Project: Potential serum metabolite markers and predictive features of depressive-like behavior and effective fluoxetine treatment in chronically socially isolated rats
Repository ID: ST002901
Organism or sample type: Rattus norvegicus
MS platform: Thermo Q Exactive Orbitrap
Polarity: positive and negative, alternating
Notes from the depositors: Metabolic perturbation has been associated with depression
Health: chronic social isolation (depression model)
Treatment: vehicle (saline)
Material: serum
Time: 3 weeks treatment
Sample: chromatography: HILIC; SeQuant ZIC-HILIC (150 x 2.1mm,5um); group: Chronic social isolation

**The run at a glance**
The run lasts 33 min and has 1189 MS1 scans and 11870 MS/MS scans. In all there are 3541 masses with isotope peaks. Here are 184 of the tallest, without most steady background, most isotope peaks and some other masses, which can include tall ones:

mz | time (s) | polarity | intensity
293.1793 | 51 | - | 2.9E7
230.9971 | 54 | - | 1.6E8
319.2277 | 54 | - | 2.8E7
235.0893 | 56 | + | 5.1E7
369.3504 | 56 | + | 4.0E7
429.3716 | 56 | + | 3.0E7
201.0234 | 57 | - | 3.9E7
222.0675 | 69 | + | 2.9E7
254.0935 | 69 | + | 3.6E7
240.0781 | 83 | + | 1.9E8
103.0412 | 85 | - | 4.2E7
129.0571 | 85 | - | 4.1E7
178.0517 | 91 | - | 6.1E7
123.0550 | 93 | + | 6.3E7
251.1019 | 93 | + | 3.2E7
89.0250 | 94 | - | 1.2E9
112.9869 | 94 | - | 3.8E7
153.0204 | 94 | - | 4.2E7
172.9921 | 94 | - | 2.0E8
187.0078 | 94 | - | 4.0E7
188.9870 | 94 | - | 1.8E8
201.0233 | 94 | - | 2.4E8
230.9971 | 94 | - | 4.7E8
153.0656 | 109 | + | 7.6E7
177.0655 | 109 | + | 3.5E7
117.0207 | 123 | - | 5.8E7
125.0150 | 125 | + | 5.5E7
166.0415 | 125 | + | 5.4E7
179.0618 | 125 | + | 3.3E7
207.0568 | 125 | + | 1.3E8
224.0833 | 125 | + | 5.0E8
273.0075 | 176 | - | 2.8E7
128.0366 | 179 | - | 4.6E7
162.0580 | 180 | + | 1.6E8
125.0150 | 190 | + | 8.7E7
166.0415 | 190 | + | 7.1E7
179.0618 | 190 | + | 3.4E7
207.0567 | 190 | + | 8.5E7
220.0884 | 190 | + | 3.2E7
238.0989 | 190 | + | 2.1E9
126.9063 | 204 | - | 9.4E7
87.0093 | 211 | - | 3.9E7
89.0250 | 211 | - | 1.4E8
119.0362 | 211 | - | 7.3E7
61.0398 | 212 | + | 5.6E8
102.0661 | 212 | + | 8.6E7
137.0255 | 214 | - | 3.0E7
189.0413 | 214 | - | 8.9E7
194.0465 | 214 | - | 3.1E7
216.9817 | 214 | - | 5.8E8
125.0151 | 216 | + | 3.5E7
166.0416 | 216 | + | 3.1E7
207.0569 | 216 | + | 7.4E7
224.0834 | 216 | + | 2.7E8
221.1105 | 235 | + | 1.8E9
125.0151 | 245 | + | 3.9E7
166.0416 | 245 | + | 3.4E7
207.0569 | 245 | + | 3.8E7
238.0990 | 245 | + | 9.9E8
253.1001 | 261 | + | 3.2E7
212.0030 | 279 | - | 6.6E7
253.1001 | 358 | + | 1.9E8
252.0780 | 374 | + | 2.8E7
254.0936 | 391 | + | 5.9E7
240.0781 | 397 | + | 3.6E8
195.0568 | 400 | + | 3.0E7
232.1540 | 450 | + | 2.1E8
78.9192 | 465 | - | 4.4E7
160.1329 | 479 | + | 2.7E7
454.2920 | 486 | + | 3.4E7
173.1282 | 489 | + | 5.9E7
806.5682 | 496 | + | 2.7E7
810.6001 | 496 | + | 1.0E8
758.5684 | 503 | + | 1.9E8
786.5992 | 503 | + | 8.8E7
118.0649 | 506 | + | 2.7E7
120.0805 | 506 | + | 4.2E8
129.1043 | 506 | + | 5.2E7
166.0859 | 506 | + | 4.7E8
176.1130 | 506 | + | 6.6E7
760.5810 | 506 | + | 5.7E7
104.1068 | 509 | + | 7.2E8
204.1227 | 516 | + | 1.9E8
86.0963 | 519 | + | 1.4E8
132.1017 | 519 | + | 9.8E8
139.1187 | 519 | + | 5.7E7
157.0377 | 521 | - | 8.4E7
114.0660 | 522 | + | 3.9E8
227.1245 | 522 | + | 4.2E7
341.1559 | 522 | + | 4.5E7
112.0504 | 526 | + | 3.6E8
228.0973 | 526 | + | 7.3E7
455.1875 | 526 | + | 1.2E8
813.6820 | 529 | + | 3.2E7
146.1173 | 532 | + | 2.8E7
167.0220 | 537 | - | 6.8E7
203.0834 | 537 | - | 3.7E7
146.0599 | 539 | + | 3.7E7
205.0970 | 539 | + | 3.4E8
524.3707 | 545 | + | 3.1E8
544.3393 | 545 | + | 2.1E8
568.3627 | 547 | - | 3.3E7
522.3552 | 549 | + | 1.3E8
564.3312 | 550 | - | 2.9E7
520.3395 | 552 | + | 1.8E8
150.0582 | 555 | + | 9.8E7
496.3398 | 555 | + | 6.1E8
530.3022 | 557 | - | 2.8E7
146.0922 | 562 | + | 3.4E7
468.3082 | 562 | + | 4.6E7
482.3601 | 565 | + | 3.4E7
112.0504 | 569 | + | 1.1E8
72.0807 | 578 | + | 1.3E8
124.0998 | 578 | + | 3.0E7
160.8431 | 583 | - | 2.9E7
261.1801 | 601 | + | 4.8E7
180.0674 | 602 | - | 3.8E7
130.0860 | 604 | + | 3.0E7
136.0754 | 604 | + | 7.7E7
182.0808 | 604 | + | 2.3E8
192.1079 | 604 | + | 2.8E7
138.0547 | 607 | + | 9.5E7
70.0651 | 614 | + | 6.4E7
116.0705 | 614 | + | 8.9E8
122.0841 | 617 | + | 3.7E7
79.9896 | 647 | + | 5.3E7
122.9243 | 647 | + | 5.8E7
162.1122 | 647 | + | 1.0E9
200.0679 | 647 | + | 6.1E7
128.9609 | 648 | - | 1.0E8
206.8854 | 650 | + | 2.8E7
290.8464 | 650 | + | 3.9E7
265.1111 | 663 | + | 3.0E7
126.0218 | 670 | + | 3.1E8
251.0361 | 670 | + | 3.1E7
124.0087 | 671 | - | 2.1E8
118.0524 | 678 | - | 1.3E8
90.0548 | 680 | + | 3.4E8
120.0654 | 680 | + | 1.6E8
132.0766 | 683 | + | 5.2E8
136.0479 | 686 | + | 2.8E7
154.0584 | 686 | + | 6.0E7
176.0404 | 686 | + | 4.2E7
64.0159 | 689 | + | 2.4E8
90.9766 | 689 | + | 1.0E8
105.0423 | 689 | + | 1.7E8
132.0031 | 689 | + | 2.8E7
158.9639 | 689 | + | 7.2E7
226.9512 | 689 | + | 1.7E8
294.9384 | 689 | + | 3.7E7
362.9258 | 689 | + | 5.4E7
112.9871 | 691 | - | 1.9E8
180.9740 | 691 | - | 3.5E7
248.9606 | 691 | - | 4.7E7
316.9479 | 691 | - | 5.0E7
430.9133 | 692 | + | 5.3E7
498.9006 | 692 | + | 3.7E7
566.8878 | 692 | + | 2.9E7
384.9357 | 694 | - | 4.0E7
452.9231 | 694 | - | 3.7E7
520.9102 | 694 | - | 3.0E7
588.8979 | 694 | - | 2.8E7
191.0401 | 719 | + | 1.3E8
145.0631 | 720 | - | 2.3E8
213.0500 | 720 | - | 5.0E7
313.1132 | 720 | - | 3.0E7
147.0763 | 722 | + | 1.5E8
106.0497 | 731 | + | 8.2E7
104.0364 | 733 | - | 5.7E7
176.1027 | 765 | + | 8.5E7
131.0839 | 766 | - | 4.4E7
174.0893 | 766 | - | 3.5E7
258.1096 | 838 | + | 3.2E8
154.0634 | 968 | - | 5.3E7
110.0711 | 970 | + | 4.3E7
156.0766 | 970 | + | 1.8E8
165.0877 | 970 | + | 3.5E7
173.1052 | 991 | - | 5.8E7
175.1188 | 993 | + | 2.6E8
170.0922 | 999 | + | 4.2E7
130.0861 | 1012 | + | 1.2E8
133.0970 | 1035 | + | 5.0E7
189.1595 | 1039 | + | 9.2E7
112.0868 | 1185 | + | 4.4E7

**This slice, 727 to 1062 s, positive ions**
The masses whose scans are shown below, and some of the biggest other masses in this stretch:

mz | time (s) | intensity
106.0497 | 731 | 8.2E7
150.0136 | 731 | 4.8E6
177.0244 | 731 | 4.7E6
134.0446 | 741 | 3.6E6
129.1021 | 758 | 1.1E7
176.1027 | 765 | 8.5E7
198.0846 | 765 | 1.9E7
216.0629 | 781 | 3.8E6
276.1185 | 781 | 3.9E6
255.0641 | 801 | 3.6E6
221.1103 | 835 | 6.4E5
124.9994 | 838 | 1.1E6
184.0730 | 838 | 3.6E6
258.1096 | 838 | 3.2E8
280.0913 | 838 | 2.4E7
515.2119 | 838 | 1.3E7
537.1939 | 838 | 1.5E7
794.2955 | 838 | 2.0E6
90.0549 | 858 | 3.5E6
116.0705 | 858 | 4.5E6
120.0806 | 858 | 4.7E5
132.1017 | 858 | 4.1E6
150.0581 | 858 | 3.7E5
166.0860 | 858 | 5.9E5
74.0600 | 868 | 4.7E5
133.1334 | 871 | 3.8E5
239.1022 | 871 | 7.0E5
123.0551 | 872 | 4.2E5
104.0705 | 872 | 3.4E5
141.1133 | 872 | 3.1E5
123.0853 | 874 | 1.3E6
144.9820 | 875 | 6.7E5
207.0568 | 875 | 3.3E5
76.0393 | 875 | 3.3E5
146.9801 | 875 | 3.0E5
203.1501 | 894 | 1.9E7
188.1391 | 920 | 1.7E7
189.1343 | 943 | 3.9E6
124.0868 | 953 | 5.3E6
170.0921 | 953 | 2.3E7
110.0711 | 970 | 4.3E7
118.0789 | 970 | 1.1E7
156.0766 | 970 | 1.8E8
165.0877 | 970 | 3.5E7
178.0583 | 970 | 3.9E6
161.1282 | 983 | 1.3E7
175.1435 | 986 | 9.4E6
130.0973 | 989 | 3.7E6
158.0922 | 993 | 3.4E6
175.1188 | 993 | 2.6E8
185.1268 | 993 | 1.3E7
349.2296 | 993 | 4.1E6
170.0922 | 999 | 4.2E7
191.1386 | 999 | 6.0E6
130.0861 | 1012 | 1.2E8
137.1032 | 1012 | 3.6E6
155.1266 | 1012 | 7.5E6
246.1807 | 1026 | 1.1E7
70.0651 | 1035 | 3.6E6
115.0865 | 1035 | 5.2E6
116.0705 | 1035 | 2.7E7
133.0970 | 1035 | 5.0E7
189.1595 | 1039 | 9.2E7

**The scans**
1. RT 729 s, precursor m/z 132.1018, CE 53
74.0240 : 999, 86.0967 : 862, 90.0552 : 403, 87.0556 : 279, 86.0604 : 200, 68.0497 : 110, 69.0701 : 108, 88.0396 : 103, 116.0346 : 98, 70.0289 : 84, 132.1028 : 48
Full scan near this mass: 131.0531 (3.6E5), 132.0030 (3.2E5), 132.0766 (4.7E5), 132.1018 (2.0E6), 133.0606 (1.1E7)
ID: [M+H]+ of C6H13NO2; a weak lead is Leucine, CC(C)CC(N)C(=O)O or something close to it. Estimated probability 0.55.
Assigned peaks:
  132.1028 precursor
  90.0552 C3H8NO2+ (C3H6 lost)
  88.0396 C3H6NO2+ (C3H8 lost)
  86.0967 C5H12N+ (CH2O2 lost)
  86.0604 C4H8NO+ (C2H6O lost)
  74.0240 C2H4NO2+ (C4H10 lost)
  70.0289 C3H4NO+
  69.0701 C5H9+ (CH5NO2 lost)
  68.0497 C4H6N+

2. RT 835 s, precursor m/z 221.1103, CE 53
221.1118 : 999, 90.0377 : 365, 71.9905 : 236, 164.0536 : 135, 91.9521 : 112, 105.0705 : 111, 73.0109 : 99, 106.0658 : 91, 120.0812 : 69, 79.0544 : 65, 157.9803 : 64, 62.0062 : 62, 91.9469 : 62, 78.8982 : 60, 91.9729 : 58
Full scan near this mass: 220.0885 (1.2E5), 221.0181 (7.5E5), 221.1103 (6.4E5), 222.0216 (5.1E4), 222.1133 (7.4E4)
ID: [M+H]+ of C12H16N2S; best candidate, uncertain: Xylazine, Cc1cccc(C)c1NC1=NCCCS1. Estimated probability 0.50. Class: Benzene and substituted derivatives. The spectrum may be mixed.
Assigned peaks:
  221.1118 precursor
  164.0536 C9H10NS+ (C3H7N lost)
  120.0812 C8H10N+
  106.0658 C7H8N+
  105.0705 C8H9+
  90.0377 C3H8NS+
  79.0544 C6H7+
  73.0109 C3H5S+
  71.9905 C2H2NS+
  62.0062 CH4NS+
Structure candidates for C12H16N2S [M+H]+, most likely first:
  Xylazine, Cc1cccc(C)c1NC1=NCCCS1 (50%)
  something else (50%)

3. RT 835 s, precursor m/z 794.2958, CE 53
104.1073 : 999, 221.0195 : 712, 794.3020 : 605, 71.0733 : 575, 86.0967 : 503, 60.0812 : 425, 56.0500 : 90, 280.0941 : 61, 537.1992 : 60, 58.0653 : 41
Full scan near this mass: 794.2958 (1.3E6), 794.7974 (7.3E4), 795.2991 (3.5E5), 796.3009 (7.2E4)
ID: Unknown.

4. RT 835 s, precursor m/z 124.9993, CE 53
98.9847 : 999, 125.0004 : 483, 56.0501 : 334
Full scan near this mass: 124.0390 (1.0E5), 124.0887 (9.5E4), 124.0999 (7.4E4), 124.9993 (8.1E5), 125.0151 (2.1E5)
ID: Likely formula C2H5O4P ([M+H]+, ion C2H6O4P+). A better scan would help confirm this. Estimated probability 0.71.
Assigned peaks:
  125.0004 precursor
  98.9847 H4O4P+ (C2H2 lost)

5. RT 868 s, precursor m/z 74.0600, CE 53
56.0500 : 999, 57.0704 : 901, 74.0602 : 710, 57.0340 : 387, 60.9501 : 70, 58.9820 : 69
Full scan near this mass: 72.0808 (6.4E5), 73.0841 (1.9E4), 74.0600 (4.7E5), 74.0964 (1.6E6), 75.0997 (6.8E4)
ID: Likely formula C3H7NO ([M+H]+, ion C3H8NO+). Estimated probability 0.88. The spectrum may be mixed.
Assigned peaks:
  74.0602 precursor
  57.0340 C3H5O+ (NH3 lost)
  56.0500 C3H6N+ (H2O lost)
Structure candidates for C3H7NO [M+H]+, most likely first:
  Aminoacetone, CC(=O)CN (51%)
  something else (49%)

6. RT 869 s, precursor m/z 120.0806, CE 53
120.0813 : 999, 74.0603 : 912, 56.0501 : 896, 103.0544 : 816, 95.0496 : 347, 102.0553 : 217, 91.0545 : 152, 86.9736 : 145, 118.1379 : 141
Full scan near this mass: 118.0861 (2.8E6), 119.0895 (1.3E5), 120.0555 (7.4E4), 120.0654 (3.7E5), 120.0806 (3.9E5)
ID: Composition C8H10N+; not identified further. May be an in-source fragment. Estimated probability 1.00. The spectrum may be mixed.
Assigned peaks:
  120.0813 precursor
  103.0544 C8H7+ (NH3 lost)
  91.0545 C7H7+ (CH3N lost)
  56.0501 C3H6N+ (C5H4 lost)

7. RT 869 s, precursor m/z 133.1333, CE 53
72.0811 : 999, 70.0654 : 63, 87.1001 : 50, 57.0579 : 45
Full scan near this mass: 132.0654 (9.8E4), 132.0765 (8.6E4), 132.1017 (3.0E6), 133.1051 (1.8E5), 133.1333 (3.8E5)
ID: Likely formula C6H16N2O ([M+H]+, ion C6H17N2O+). Estimated probability 0.86.
Assigned peaks:
  72.0811 C4H10N+ (C2H7NO lost)
  70.0654 C4H8N+
Structure candidates for C6H16N2O [M+H]+, most likely first:
  2-(dimethylamino)-N,N-dimethylethanamine oxide, CN(C)CC[N+](C)(C)[O-] (in silico) (6%)
  2-[2-(dimethylamino)ethoxy]ethanamine, CN(C)CCOCCN (5%)
  something else (89%)

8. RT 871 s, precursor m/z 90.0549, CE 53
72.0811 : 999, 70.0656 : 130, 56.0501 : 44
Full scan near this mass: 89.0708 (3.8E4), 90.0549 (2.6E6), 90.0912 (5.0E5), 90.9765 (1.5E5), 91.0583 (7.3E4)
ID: Composition C3H8NO2+; not identified further. Some main peaks are unassigned, so the spectrum may be mixed.

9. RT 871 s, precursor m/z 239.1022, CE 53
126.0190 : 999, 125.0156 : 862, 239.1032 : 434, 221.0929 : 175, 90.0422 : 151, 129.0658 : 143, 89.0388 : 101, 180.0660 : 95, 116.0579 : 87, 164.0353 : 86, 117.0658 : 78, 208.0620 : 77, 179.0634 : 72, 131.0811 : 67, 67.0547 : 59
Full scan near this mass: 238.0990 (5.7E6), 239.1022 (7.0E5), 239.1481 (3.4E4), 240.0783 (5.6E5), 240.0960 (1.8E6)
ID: Composition C13H17ClNO+; not identified further. What was isolated is the M+1 isotope of that ion.

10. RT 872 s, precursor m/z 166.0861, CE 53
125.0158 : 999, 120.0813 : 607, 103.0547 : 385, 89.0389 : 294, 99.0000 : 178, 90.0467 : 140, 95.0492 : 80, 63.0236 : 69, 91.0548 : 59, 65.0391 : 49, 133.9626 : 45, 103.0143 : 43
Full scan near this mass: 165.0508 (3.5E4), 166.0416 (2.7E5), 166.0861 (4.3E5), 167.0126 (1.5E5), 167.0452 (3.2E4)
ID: Composition C9H12NO2+; not identified further. Estimated probability 1.00.
Assigned peaks:
  120.0813 C8H10N+ (CH2O2 lost)
  103.0547 C8H7+ (CH5NO2 lost)
  95.0492 C6H7O+ (C3H5NO lost)
  91.0548 C7H7+ (C2H5NO2 lost)
  90.0467 C7H6+•
  89.0389 C7H5+ (C2H7NO2 lost)
  65.0391 C5H5+
  63.0236 C5H3+

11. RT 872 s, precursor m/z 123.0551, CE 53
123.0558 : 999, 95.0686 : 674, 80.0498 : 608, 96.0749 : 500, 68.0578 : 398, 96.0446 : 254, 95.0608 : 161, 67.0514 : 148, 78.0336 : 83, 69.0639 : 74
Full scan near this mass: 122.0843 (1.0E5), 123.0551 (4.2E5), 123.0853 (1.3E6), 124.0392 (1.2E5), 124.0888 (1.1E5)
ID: Composition C6H7N2O+; not identified further. The spectrum may be mixed.

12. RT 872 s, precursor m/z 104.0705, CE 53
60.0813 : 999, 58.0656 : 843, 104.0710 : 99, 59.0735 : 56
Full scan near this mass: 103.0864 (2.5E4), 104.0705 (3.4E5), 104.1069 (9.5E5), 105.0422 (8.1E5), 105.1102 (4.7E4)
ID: Likely formula C4H9NO2 ([M+H]+, ion C4H10NO2+). Estimated probability 0.74. The spectrum may be mixed.
Assigned peaks:
  104.0710 precursor
  60.0813 C3H10N+ (CO2 lost)
  58.0656 C3H8N+ (CH2O2 lost)

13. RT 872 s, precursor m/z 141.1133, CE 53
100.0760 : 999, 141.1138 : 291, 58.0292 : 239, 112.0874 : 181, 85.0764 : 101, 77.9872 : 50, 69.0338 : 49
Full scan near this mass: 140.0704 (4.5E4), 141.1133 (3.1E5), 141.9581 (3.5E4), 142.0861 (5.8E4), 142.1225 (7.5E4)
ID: Composition C6H13N4+; not identified further. Some main peaks are unassigned, so the spectrum may be mixed.

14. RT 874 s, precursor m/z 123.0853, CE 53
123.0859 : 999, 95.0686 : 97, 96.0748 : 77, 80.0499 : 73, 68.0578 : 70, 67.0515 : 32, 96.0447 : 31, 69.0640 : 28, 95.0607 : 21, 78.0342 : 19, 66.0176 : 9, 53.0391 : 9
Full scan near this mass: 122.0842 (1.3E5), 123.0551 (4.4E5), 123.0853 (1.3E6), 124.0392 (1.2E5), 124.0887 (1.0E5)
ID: Losses from the precursor: HCN to 96.0748.

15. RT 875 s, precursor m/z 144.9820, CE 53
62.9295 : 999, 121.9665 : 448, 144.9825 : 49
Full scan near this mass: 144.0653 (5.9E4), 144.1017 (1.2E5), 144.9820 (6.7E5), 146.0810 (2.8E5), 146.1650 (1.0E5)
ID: Likely inorganic or metal-containing ion. Estimated probability 0.65.

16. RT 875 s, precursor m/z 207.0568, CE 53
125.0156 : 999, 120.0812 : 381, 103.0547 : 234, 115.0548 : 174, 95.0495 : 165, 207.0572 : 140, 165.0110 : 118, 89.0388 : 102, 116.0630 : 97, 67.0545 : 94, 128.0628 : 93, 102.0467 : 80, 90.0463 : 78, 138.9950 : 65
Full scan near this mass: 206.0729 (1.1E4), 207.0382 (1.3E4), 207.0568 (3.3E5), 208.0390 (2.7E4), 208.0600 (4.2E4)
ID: Losses from the precursor: C3H6 to 165.0110.

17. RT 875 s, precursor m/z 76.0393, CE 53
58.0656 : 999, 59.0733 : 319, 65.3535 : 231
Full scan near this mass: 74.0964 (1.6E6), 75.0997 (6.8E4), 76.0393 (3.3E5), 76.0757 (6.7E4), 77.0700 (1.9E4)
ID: Composition C2H6NO2+; not identified further. Some main peaks are unassigned, so the spectrum may be mixed.

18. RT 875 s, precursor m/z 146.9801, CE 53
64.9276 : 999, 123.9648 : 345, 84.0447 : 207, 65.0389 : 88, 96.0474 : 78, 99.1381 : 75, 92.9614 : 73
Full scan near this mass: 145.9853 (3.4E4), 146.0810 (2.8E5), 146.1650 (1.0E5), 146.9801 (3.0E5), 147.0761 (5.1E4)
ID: Likely inorganic or metal-containing ion. Estimated probability 0.80.

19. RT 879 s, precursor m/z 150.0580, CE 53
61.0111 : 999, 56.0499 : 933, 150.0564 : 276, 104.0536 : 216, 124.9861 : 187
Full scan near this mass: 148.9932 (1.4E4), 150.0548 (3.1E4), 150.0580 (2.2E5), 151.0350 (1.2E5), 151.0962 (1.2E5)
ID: [M+H]+ of C5H11NO2S; a weak lead is Methionine, CSCCC(N)C(=O)O or something close to it. Estimated probability 0.52.
Assigned peaks:
  104.0536 C4H10NS+ (CH2O2 lost)
  61.0111 C2H5S+ (C3H7NO2 lost)
  56.0499 C3H6N+ (C2H6O2S lost)
Structure candidates for C5H11NO2S [M+H]+, most likely first:
  Methionine, CSCCC(N)C(=O)O (47%)
  something else (53%)

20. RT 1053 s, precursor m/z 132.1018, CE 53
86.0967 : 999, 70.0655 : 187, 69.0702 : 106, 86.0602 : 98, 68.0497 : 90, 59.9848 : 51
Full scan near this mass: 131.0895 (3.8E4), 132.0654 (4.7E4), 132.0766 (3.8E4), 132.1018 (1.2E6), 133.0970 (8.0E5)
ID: Likely Leucine, CC(C)CC(N)C(=O)O or a close isomer (C6H13NO2, [M+H]+). Estimated probability 0.76. Class: Carboxylic acids and derivatives.
Assigned peaks:
  86.0967 C5H12N+ (CH2O2 lost)
  86.0602 C4H8NO+ (C2H6O lost)
  70.0655 C4H8N+ (C2H6O2 lost)
  69.0702 C5H9+ (CH5NO2 lost)
  68.0497 C4H6N+
Structure candidates for C6H13NO2 [M+H]+, most likely first:
  Leucine, CC(C)CC(N)C(=O)O (40%)
  something else (60%)

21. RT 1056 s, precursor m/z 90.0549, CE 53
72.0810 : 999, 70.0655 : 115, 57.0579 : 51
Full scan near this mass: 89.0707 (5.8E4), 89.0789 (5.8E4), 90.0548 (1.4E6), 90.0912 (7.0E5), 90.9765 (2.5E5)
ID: Composition C3H8NO2+; not identified further. Some main peaks are unassigned, so the spectrum may be mixed.

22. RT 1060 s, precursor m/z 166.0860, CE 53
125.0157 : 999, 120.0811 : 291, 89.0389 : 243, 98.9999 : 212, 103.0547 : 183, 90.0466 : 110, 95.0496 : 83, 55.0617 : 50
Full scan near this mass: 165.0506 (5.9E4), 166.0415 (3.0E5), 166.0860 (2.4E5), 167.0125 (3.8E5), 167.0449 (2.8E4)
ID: Composition C9H12NO2+; not identified further. Some main peaks are unassigned, so the spectrum may be mixed. The spectrum may be mixed.

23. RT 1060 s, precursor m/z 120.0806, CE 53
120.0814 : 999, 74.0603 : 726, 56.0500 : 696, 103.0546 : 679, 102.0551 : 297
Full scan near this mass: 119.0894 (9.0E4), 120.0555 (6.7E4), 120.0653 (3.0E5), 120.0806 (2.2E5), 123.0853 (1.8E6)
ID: Composition C8H10N+; not identified further. May be an in-source fragment. Estimated probability 0.98. The spectrum may be mixed.
Assigned peaks:
  120.0814 precursor
  103.0546 C8H7+ (NH3 lost)
  56.0500 C3H6N+ (C5H4 lost)

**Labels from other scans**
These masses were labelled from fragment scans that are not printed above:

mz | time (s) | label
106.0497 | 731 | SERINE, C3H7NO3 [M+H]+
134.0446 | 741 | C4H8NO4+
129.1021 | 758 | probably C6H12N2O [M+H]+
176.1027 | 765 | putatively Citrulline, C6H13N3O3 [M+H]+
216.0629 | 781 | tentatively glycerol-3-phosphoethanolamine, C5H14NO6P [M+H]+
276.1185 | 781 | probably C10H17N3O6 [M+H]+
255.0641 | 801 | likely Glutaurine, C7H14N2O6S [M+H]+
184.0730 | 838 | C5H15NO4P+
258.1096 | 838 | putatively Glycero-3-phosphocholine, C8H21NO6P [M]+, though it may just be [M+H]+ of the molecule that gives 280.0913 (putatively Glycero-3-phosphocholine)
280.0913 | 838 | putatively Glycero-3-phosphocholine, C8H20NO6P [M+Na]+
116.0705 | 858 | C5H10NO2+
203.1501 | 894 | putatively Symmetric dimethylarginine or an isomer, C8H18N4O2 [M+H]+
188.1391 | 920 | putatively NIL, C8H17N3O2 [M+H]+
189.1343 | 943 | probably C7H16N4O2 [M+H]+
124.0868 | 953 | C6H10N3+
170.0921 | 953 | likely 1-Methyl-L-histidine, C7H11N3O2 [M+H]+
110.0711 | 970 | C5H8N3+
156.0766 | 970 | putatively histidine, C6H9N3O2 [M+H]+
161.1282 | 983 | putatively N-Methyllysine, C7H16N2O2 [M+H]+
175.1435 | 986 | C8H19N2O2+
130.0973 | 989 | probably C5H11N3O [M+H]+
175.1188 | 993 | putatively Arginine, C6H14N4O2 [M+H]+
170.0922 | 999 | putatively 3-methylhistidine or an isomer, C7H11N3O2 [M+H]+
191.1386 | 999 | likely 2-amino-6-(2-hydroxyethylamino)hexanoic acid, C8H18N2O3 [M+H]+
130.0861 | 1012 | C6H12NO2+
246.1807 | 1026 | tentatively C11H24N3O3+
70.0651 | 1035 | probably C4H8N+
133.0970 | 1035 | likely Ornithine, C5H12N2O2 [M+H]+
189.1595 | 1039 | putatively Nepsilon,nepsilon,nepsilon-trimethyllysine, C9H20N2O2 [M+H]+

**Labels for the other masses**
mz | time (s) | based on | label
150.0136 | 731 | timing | probably [M+2Na-H]+ of the molecule that gives 106.0497 (SERINE)
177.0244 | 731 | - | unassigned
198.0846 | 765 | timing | probably [M+Na]+ of the molecule that gives 176.1027 (putatively Citrulline)
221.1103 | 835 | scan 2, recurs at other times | tentatively Xylazine, C12H16N2S [M+H]+ (the spectrum may be mixed) (perhaps background, or a peak's tail)
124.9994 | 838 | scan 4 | probably C2H5O4P [M+H]+
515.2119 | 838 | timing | probably [2M+H]+ of the molecule that gives 280.0913 (putatively Glycero-3-phosphocholine)
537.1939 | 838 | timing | probably [2M+Na]+ of the molecule that gives 280.0913 (putatively Glycero-3-phosphocholine)
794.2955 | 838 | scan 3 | unassigned
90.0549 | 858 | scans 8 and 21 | probably C3H8NO2+ (the spectrum may be mixed)
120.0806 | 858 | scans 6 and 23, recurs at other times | C8H10N+ (the spectrum may be mixed) (perhaps background, or a peak's tail)
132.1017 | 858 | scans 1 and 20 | likely Leucine or an isomer, C6H13NO2 [M+H]+
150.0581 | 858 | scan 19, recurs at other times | tentatively Methionine or an isomer, C5H11NO2S [M+H]+ (perhaps background, or a peak's tail)
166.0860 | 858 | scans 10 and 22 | C9H12NO2+
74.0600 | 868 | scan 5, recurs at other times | probably C3H7NO [M+H]+ (the spectrum may be mixed) (perhaps background, or a peak's tail)
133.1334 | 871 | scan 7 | probably C6H16N2O [M+H]+
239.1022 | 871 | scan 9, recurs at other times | perhaps an isotope peak of C13H17ClNO+ (perhaps background, or a peak's tail)
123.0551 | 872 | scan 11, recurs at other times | probably C6H7N2O+ (the spectrum may be mixed) (perhaps background, or a peak's tail)
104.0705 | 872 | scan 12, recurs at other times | probably C4H9NO2 [M+H]+ (the spectrum may be mixed) (perhaps background, or a peak's tail)
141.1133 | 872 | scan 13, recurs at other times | probably C6H13N4+ (the spectrum may be mixed) (perhaps background, or a peak's tail)
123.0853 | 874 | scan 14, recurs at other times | unassigned (perhaps background, or a peak's tail)
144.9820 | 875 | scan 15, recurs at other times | probably an inorganic or metal-containing ion (perhaps background, or a peak's tail)
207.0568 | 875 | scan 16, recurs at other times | unassigned (perhaps background, or a peak's tail)
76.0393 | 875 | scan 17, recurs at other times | probably C2H6NO2+ (the spectrum may be mixed) (perhaps background, or a peak's tail)
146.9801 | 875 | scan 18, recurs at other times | probably an inorganic or metal-containing ion (perhaps background, or a peak's tail)
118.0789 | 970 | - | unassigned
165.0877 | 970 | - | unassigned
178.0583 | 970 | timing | probably [M+Na]+ of the molecule that gives 156.0766 (putatively histidine)
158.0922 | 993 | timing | probably [M+H-NH3]+ of the molecule that gives 175.1188 (putatively Arginine)
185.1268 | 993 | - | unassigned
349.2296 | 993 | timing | probably [2M+H]+ of the molecule that gives 175.1188 (putatively Arginine)
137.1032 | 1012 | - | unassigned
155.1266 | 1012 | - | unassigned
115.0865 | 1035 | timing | probably [M+H-H2O]+ of the molecule that gives 133.0970 (likely Ornithine)
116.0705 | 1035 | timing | probably [M+H-NH3]+ of the molecule that gives 133.0970 (likely Ornithine)

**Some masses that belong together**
- At 731 s, 2 masses probably come from one molecule, SERINE (C3H7NO3): 106.0497 [M+H]+ and 150.0136 [M+2Na-H]+.
- At 765 s, 2 masses probably come from one molecule, putatively Citrulline (C6H13N3O3): 176.1027 [M+H]+ and 198.0846 [M+Na]+.
- At 838 s, 3 masses probably come from one molecule, putatively Glycero-3-phosphocholine (C8H20NO6P): 280.0913 [M+Na]+, 515.2119 [2M+H]+ and 537.1939 [2M+Na]+.
- At 970 s, 2 masses probably come from one molecule, putatively histidine (C6H9N3O2): 156.0766 [M+H]+ and 178.0583 [M+Na]+.
- At 993 s, 3 masses probably come from one molecule, putatively Arginine (C6H14N4O2): 175.1188 [M+H]+, 349.2296 [2M+H]+ and 158.0922 [M+H-NH3]+.
- At 1035 s, 3 masses probably come from one molecule, likely Ornithine (C5H12N2O2): 133.0970 [M+H]+, 115.0865 [M+H-H2O]+ and 116.0705 [M+H-NH3]+.